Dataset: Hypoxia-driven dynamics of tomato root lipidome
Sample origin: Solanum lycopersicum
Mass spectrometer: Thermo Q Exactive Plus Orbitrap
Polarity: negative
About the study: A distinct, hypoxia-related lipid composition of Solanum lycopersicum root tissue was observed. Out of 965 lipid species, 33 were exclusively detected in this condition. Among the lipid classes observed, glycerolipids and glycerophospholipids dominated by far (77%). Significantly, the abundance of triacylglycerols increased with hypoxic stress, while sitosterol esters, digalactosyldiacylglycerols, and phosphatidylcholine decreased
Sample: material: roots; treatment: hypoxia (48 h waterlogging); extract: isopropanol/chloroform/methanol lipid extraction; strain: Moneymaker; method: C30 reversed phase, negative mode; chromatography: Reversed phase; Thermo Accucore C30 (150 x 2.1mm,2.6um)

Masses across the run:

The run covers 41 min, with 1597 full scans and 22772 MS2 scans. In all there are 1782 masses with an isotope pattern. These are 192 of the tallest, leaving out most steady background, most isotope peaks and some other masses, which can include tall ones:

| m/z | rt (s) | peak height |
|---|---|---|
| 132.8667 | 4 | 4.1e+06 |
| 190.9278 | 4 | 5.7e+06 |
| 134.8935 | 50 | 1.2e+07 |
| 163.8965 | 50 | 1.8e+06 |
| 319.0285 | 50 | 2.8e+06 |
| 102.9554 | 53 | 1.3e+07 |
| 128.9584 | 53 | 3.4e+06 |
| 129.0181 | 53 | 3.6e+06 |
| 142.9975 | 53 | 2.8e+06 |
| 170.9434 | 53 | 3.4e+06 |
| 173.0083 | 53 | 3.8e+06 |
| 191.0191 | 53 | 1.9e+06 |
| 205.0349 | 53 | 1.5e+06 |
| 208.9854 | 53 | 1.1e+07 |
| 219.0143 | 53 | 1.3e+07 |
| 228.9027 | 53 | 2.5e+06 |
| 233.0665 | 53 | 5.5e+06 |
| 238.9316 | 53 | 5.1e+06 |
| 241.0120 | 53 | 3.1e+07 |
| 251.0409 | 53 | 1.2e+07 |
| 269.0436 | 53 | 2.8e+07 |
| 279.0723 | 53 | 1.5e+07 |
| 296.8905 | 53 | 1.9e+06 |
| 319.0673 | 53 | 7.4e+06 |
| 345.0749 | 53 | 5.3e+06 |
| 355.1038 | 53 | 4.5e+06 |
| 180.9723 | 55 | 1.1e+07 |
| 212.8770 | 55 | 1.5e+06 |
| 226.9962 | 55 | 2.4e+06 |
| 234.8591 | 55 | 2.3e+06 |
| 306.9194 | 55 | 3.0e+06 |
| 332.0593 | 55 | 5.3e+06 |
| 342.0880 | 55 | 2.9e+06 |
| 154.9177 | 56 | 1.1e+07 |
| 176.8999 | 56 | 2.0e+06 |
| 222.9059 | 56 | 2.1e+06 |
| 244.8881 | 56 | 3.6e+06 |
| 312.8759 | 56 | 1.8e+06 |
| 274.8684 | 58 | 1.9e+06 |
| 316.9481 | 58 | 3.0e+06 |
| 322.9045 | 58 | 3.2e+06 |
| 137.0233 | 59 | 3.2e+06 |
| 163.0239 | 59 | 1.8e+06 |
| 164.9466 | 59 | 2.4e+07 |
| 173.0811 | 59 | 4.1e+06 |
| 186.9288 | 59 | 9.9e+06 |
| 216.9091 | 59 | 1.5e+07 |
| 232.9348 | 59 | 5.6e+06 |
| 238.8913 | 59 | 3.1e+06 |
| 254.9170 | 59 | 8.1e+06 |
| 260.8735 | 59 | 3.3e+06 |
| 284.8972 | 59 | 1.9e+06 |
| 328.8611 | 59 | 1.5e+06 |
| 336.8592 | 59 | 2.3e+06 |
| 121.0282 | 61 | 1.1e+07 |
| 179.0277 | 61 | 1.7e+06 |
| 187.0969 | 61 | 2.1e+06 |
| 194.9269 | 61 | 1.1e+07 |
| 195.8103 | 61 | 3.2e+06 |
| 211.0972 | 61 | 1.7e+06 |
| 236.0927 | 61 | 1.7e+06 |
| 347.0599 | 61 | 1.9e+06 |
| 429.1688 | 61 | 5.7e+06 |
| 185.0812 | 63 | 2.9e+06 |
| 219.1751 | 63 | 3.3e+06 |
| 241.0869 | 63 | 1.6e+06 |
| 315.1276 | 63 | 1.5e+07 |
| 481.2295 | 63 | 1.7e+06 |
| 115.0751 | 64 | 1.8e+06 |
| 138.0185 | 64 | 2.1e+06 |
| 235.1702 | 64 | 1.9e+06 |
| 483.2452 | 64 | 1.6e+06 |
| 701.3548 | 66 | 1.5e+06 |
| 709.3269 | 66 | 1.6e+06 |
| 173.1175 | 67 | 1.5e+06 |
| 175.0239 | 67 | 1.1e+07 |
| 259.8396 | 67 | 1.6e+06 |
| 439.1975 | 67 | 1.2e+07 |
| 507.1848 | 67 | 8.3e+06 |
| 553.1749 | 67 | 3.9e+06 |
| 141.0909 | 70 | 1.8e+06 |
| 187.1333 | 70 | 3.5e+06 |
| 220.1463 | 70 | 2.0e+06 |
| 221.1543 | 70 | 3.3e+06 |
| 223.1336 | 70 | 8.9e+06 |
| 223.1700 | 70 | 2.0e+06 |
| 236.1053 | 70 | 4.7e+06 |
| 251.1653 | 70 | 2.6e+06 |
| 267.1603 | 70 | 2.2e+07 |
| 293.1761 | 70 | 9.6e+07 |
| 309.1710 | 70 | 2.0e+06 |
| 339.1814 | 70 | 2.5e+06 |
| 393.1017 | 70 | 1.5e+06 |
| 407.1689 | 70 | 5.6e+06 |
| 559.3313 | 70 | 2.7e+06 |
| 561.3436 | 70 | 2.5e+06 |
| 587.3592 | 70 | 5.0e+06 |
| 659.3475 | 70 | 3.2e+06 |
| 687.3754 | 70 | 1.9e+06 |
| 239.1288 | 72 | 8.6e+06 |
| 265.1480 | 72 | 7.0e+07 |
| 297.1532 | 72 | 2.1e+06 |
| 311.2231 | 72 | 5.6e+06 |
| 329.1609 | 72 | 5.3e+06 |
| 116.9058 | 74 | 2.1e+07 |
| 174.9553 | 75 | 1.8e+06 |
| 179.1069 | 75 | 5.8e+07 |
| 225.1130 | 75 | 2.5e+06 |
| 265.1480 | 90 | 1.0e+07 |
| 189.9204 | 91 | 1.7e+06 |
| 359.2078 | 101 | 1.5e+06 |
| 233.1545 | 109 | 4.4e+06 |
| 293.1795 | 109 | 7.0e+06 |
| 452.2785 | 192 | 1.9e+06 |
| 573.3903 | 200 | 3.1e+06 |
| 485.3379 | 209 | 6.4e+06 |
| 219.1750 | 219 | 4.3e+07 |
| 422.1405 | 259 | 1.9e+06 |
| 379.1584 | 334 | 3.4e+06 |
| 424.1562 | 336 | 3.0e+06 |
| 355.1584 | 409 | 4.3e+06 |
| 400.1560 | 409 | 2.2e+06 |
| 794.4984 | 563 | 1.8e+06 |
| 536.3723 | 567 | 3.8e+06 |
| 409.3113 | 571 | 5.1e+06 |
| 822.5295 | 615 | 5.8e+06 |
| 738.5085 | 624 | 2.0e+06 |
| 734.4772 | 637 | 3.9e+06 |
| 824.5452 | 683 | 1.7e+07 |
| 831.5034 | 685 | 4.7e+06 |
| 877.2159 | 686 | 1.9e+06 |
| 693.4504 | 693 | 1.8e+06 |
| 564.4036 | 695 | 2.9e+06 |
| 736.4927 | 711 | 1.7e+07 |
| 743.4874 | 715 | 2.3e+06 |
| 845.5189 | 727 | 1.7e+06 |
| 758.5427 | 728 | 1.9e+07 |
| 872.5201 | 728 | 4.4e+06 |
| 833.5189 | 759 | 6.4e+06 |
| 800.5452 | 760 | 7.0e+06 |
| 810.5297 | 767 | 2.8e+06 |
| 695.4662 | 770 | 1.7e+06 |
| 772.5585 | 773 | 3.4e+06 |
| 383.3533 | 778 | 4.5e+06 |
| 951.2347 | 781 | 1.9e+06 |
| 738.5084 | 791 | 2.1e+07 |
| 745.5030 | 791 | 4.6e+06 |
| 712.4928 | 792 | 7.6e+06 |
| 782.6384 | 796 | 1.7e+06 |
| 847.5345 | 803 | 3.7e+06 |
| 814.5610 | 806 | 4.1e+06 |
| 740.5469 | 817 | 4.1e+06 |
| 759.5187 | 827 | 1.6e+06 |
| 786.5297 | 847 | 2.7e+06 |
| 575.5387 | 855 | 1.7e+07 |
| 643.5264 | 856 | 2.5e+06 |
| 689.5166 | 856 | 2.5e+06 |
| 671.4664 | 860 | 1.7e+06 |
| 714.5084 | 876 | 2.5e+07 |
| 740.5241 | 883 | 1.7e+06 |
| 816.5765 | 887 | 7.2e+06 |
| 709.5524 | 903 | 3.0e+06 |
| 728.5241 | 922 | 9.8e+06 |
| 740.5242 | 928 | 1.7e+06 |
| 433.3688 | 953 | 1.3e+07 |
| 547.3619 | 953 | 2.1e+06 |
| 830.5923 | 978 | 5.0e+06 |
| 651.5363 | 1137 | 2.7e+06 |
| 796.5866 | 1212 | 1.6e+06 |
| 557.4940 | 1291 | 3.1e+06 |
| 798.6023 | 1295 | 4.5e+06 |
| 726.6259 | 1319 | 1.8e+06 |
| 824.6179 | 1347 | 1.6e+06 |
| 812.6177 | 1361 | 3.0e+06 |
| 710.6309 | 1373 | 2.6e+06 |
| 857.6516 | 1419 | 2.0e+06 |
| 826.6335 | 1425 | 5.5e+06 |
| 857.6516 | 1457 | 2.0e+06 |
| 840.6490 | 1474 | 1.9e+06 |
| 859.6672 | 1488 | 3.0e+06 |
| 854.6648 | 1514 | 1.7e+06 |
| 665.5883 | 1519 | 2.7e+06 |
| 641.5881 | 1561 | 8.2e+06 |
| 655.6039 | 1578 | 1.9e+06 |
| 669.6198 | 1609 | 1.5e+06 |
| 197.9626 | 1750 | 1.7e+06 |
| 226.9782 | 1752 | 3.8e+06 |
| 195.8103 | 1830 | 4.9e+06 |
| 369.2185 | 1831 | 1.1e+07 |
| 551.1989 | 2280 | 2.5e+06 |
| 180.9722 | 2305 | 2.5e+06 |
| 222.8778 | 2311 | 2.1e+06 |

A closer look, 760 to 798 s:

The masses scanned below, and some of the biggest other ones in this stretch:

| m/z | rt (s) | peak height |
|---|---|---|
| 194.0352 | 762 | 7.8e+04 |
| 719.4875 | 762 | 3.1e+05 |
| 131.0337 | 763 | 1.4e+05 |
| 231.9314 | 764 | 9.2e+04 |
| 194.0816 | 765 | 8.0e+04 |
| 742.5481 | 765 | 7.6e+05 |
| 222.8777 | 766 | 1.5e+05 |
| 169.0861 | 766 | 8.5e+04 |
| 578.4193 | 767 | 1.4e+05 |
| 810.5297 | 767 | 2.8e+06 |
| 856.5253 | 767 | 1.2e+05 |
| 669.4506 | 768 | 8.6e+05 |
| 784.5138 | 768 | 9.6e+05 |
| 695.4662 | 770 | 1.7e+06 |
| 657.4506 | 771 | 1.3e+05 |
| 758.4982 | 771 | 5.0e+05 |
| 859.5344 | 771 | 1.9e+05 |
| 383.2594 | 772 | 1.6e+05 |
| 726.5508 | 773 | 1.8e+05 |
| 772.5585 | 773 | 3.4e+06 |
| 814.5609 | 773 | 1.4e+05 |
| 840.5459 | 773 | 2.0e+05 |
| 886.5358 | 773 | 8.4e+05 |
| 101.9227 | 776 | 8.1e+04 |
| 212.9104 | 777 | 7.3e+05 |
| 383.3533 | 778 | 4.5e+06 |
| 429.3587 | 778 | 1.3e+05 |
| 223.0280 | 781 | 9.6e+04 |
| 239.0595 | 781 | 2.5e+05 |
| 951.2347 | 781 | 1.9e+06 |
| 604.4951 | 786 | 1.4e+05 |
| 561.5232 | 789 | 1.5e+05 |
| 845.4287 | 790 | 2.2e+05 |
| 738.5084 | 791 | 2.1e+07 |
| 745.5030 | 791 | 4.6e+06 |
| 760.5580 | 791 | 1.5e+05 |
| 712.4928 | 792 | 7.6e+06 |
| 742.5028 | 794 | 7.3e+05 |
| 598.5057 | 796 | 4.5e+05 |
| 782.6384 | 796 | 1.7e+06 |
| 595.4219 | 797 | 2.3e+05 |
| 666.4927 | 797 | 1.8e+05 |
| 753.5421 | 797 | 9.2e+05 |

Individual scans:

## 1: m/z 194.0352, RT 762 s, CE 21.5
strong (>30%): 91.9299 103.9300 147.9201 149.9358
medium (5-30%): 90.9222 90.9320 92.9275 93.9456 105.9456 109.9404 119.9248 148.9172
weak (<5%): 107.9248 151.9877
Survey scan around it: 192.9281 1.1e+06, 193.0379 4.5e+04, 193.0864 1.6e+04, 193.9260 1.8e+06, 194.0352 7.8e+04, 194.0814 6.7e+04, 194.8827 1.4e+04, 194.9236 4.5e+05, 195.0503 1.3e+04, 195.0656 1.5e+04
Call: Likely inorganic or metal-containing ion. Estimated probability 0.80. The spectrum may be mixed.

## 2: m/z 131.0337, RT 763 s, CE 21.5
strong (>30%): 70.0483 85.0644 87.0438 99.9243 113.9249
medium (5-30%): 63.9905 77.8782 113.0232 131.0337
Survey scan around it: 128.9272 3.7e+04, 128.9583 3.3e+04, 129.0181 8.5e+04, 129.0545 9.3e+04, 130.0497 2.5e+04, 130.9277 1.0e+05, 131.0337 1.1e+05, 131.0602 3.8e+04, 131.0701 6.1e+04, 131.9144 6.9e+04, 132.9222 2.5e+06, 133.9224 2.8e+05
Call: Losses from the precursor: CO2 to 87.0438. Formula: undetermined. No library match. The spectrum may be mixed.

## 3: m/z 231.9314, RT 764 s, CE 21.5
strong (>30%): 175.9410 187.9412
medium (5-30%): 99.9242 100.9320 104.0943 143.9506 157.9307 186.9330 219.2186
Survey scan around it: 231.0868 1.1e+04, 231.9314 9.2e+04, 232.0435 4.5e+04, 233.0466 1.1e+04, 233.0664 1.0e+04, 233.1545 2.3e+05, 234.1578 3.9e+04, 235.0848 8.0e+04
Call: Likely inorganic or metal-containing ion. Estimated probability 0.80.

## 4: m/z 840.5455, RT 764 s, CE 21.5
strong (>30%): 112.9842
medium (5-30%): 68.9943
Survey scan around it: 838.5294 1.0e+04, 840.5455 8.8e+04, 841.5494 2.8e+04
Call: Tentative composition C43H77F3NO11-. Another ion of the same compound would help confirm this.

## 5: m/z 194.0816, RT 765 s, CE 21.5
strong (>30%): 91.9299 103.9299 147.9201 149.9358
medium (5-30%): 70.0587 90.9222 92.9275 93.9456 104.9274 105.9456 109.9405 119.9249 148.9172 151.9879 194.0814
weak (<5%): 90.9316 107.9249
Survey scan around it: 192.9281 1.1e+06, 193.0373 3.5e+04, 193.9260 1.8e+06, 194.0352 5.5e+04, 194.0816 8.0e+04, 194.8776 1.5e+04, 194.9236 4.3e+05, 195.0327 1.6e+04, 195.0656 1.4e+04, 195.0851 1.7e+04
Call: Likely inorganic or metal-containing ion. Estimated probability 0.80. The spectrum may be mixed.

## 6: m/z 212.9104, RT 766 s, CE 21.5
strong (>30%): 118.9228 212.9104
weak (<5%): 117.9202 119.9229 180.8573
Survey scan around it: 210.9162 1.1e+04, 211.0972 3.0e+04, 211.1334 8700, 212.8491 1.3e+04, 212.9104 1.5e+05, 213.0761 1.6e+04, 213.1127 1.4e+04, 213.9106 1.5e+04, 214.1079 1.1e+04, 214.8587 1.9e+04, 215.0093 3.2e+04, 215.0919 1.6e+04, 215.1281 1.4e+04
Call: Likely inorganic or metal-containing ion. Estimated probability 0.80.

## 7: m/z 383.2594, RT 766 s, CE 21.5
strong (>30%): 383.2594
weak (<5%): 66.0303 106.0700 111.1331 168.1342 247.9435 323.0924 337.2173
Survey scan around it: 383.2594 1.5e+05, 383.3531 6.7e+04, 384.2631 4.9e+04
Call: Tentative composition C25H35O3-. A better scan would help confirm this.

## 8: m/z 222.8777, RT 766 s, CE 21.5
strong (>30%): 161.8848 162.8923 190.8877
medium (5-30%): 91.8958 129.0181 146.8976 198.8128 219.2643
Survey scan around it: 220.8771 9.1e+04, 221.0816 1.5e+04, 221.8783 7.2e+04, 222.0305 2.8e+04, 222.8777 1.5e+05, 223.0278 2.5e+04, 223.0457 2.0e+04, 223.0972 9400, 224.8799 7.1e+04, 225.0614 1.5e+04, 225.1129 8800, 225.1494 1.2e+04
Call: Likely inorganic or metal-containing ion. Estimated probability 0.80.

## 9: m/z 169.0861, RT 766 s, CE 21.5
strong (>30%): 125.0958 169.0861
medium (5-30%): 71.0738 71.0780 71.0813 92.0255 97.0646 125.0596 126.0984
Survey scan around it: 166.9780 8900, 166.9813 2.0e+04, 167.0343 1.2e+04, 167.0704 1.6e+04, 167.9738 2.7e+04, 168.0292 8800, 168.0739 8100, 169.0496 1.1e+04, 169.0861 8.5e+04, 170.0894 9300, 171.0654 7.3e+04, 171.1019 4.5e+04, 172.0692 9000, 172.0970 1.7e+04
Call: Losses from the precursor: CO2 to 125.0958. Formula: undetermined. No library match.

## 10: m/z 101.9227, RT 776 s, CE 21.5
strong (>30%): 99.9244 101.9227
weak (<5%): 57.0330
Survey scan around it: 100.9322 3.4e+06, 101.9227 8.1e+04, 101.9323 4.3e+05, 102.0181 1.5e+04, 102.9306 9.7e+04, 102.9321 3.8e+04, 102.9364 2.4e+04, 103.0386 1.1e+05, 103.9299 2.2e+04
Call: Likely inorganic or metal-containing ion. Estimated probability 0.65. The spectrum may be mixed.

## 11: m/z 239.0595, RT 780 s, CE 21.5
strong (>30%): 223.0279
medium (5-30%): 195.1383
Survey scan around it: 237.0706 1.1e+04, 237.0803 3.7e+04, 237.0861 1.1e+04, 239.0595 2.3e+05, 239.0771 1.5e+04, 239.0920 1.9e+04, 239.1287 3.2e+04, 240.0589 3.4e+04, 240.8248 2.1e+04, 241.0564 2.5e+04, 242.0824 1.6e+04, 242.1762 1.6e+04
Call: Formula candidates: C11H12ClN2O2-, score 0.30; C8H15O6S-, score 0.11. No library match.

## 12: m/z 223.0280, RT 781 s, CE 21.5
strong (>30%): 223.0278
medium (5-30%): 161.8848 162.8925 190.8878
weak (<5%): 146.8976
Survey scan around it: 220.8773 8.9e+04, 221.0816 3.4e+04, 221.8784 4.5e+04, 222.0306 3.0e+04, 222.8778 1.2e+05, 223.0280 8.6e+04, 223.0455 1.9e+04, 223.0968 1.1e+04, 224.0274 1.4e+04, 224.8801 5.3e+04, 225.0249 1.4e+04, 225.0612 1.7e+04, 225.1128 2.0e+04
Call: Likely inorganic or metal-containing ion. Estimated probability 0.80. The spectrum may be mixed.

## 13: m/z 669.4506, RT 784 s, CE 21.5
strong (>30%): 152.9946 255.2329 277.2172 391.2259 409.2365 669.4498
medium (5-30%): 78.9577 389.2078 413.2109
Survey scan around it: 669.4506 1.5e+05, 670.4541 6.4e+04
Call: phosphatidic acid; PA 16:0_18:3; C37H67O8P; [M-H]-.
Peaks: 669.4498 C37H66O8P- (precursor); 413.2109 C21H34O6P-; 409.2365 C19H38O7P-; 391.2259 C19H36O6P-; 277.2172 C18H29O2-; 255.2329 C16H31O2-

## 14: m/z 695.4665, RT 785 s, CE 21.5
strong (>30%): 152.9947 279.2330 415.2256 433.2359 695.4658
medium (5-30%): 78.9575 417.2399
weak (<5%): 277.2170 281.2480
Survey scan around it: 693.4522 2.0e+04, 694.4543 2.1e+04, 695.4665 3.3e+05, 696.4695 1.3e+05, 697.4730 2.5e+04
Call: [M-H]- of PA 18:2_18:2, C39H69O8P (rule-based lipid annotation). Chain lengths come from the fragments; sn-positions and double-bond positions are open.
Peaks: 695.4658 C39H68O8P- (precursor); 433.2359 C21H38O7P-; 417.2399 C21H38O6P-; 415.2256 C21H36O6P-; 281.2480 C18H33O2-; 279.2330 C18H31O2-; 277.2170 C18H29O2-

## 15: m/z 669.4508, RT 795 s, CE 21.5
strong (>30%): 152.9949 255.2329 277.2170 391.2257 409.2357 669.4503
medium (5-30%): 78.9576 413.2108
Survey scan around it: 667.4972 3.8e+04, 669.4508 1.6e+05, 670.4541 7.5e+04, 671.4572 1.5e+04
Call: PA 16:0_18:3, C37H67O8P, [M-H]-; phosphatidic acid by its class-specific fragments. Chain lengths come from the fragments; sn-positions and double-bond positions are open.
Peaks: 669.4503 C37H66O8P- (precursor); 413.2108 C21H34O6P-; 409.2357 C19H38O7P-; 391.2257 C19H36O6P-; 277.2170 C18H29O2-; 255.2329 C16H31O2-; 152.9949 C3H6O5P-

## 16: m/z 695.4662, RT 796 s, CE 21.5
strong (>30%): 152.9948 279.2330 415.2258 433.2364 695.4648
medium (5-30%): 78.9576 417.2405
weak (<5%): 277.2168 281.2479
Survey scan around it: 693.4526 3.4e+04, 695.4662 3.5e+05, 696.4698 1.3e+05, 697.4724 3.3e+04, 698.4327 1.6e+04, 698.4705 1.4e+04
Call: phosphatidic acid; PA 18:2_18:2; C39H69O8P; [M-H]-.
Peaks: 695.4648 C39H68O8P- (precursor); 433.2364 C21H38O7P-; 417.2405 C21H38O6P-; 415.2258 C21H36O6P-; 281.2479 C18H33O2-; 279.2330 C18H31O2-; 277.2168 C18H29O2-; 152.9948 C3H6O5P-

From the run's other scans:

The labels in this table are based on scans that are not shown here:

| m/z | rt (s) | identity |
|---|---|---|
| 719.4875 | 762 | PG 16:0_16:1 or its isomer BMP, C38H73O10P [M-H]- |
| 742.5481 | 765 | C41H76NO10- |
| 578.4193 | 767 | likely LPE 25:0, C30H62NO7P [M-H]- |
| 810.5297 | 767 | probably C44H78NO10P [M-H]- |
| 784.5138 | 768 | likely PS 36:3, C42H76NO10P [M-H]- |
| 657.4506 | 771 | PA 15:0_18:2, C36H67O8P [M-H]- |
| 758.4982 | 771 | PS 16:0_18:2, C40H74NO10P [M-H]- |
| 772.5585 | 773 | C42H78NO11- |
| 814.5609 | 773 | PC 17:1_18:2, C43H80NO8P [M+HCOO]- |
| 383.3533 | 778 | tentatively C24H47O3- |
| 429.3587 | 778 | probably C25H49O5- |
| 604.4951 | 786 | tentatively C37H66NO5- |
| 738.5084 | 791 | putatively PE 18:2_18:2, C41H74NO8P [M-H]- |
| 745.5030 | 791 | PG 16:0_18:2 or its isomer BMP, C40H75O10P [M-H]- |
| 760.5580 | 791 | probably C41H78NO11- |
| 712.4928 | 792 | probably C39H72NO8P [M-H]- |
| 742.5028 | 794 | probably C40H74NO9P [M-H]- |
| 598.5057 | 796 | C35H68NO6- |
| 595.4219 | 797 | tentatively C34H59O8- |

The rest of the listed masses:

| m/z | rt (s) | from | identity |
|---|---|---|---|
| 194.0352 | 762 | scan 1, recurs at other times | probably an inorganic or metal-containing ion (perhaps background, or a peak's tail) |
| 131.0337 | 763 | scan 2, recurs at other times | no label (perhaps background, or a peak's tail) |
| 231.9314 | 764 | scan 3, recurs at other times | probably an inorganic or metal-containing ion (perhaps background, or a peak's tail) |
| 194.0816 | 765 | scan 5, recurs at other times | probably an inorganic or metal-containing ion (perhaps background, or a peak's tail) |
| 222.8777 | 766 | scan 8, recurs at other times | probably an inorganic or metal-containing ion (perhaps background, or a peak's tail) |
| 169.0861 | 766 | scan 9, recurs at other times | no label (perhaps background, or a peak's tail) |
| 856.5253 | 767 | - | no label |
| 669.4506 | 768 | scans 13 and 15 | PA 16:0_18:3, C37H67O8P [M-H]- |
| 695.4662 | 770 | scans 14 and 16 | PA 18:2_18:2, C39H69O8P [M-H]- |
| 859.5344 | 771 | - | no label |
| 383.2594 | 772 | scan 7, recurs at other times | tentatively C25H35O3- (perhaps background, or a peak's tail) |
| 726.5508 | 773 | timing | probably [M-H]- of the molecule that gives 772.5585 (C41H77NO9) |
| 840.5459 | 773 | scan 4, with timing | tentatively C43H77F3NO11-, though it may just be [M+HCOO+HCOONa]- of the molecule that gives 772.5585 (C41H77NO9) |
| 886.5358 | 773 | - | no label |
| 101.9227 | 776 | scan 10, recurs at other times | probably an inorganic or metal-containing ion (perhaps background, or a peak's tail) |
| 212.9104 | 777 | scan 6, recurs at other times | probably an inorganic or metal-containing ion (perhaps background, or a peak's tail) |
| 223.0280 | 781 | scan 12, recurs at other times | probably an inorganic or metal-containing ion (perhaps background, or a peak's tail) |
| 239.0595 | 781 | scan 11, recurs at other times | no label (perhaps background, or a peak's tail) |
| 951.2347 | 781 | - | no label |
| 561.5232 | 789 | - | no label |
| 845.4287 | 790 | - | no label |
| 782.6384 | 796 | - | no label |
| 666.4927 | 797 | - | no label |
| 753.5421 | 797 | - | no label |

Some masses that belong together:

- At 773 s, 2 masses probably come from one molecule, C41H77NO9: 772.5585 [M+HCOO]- and 726.5508 [M-H]-.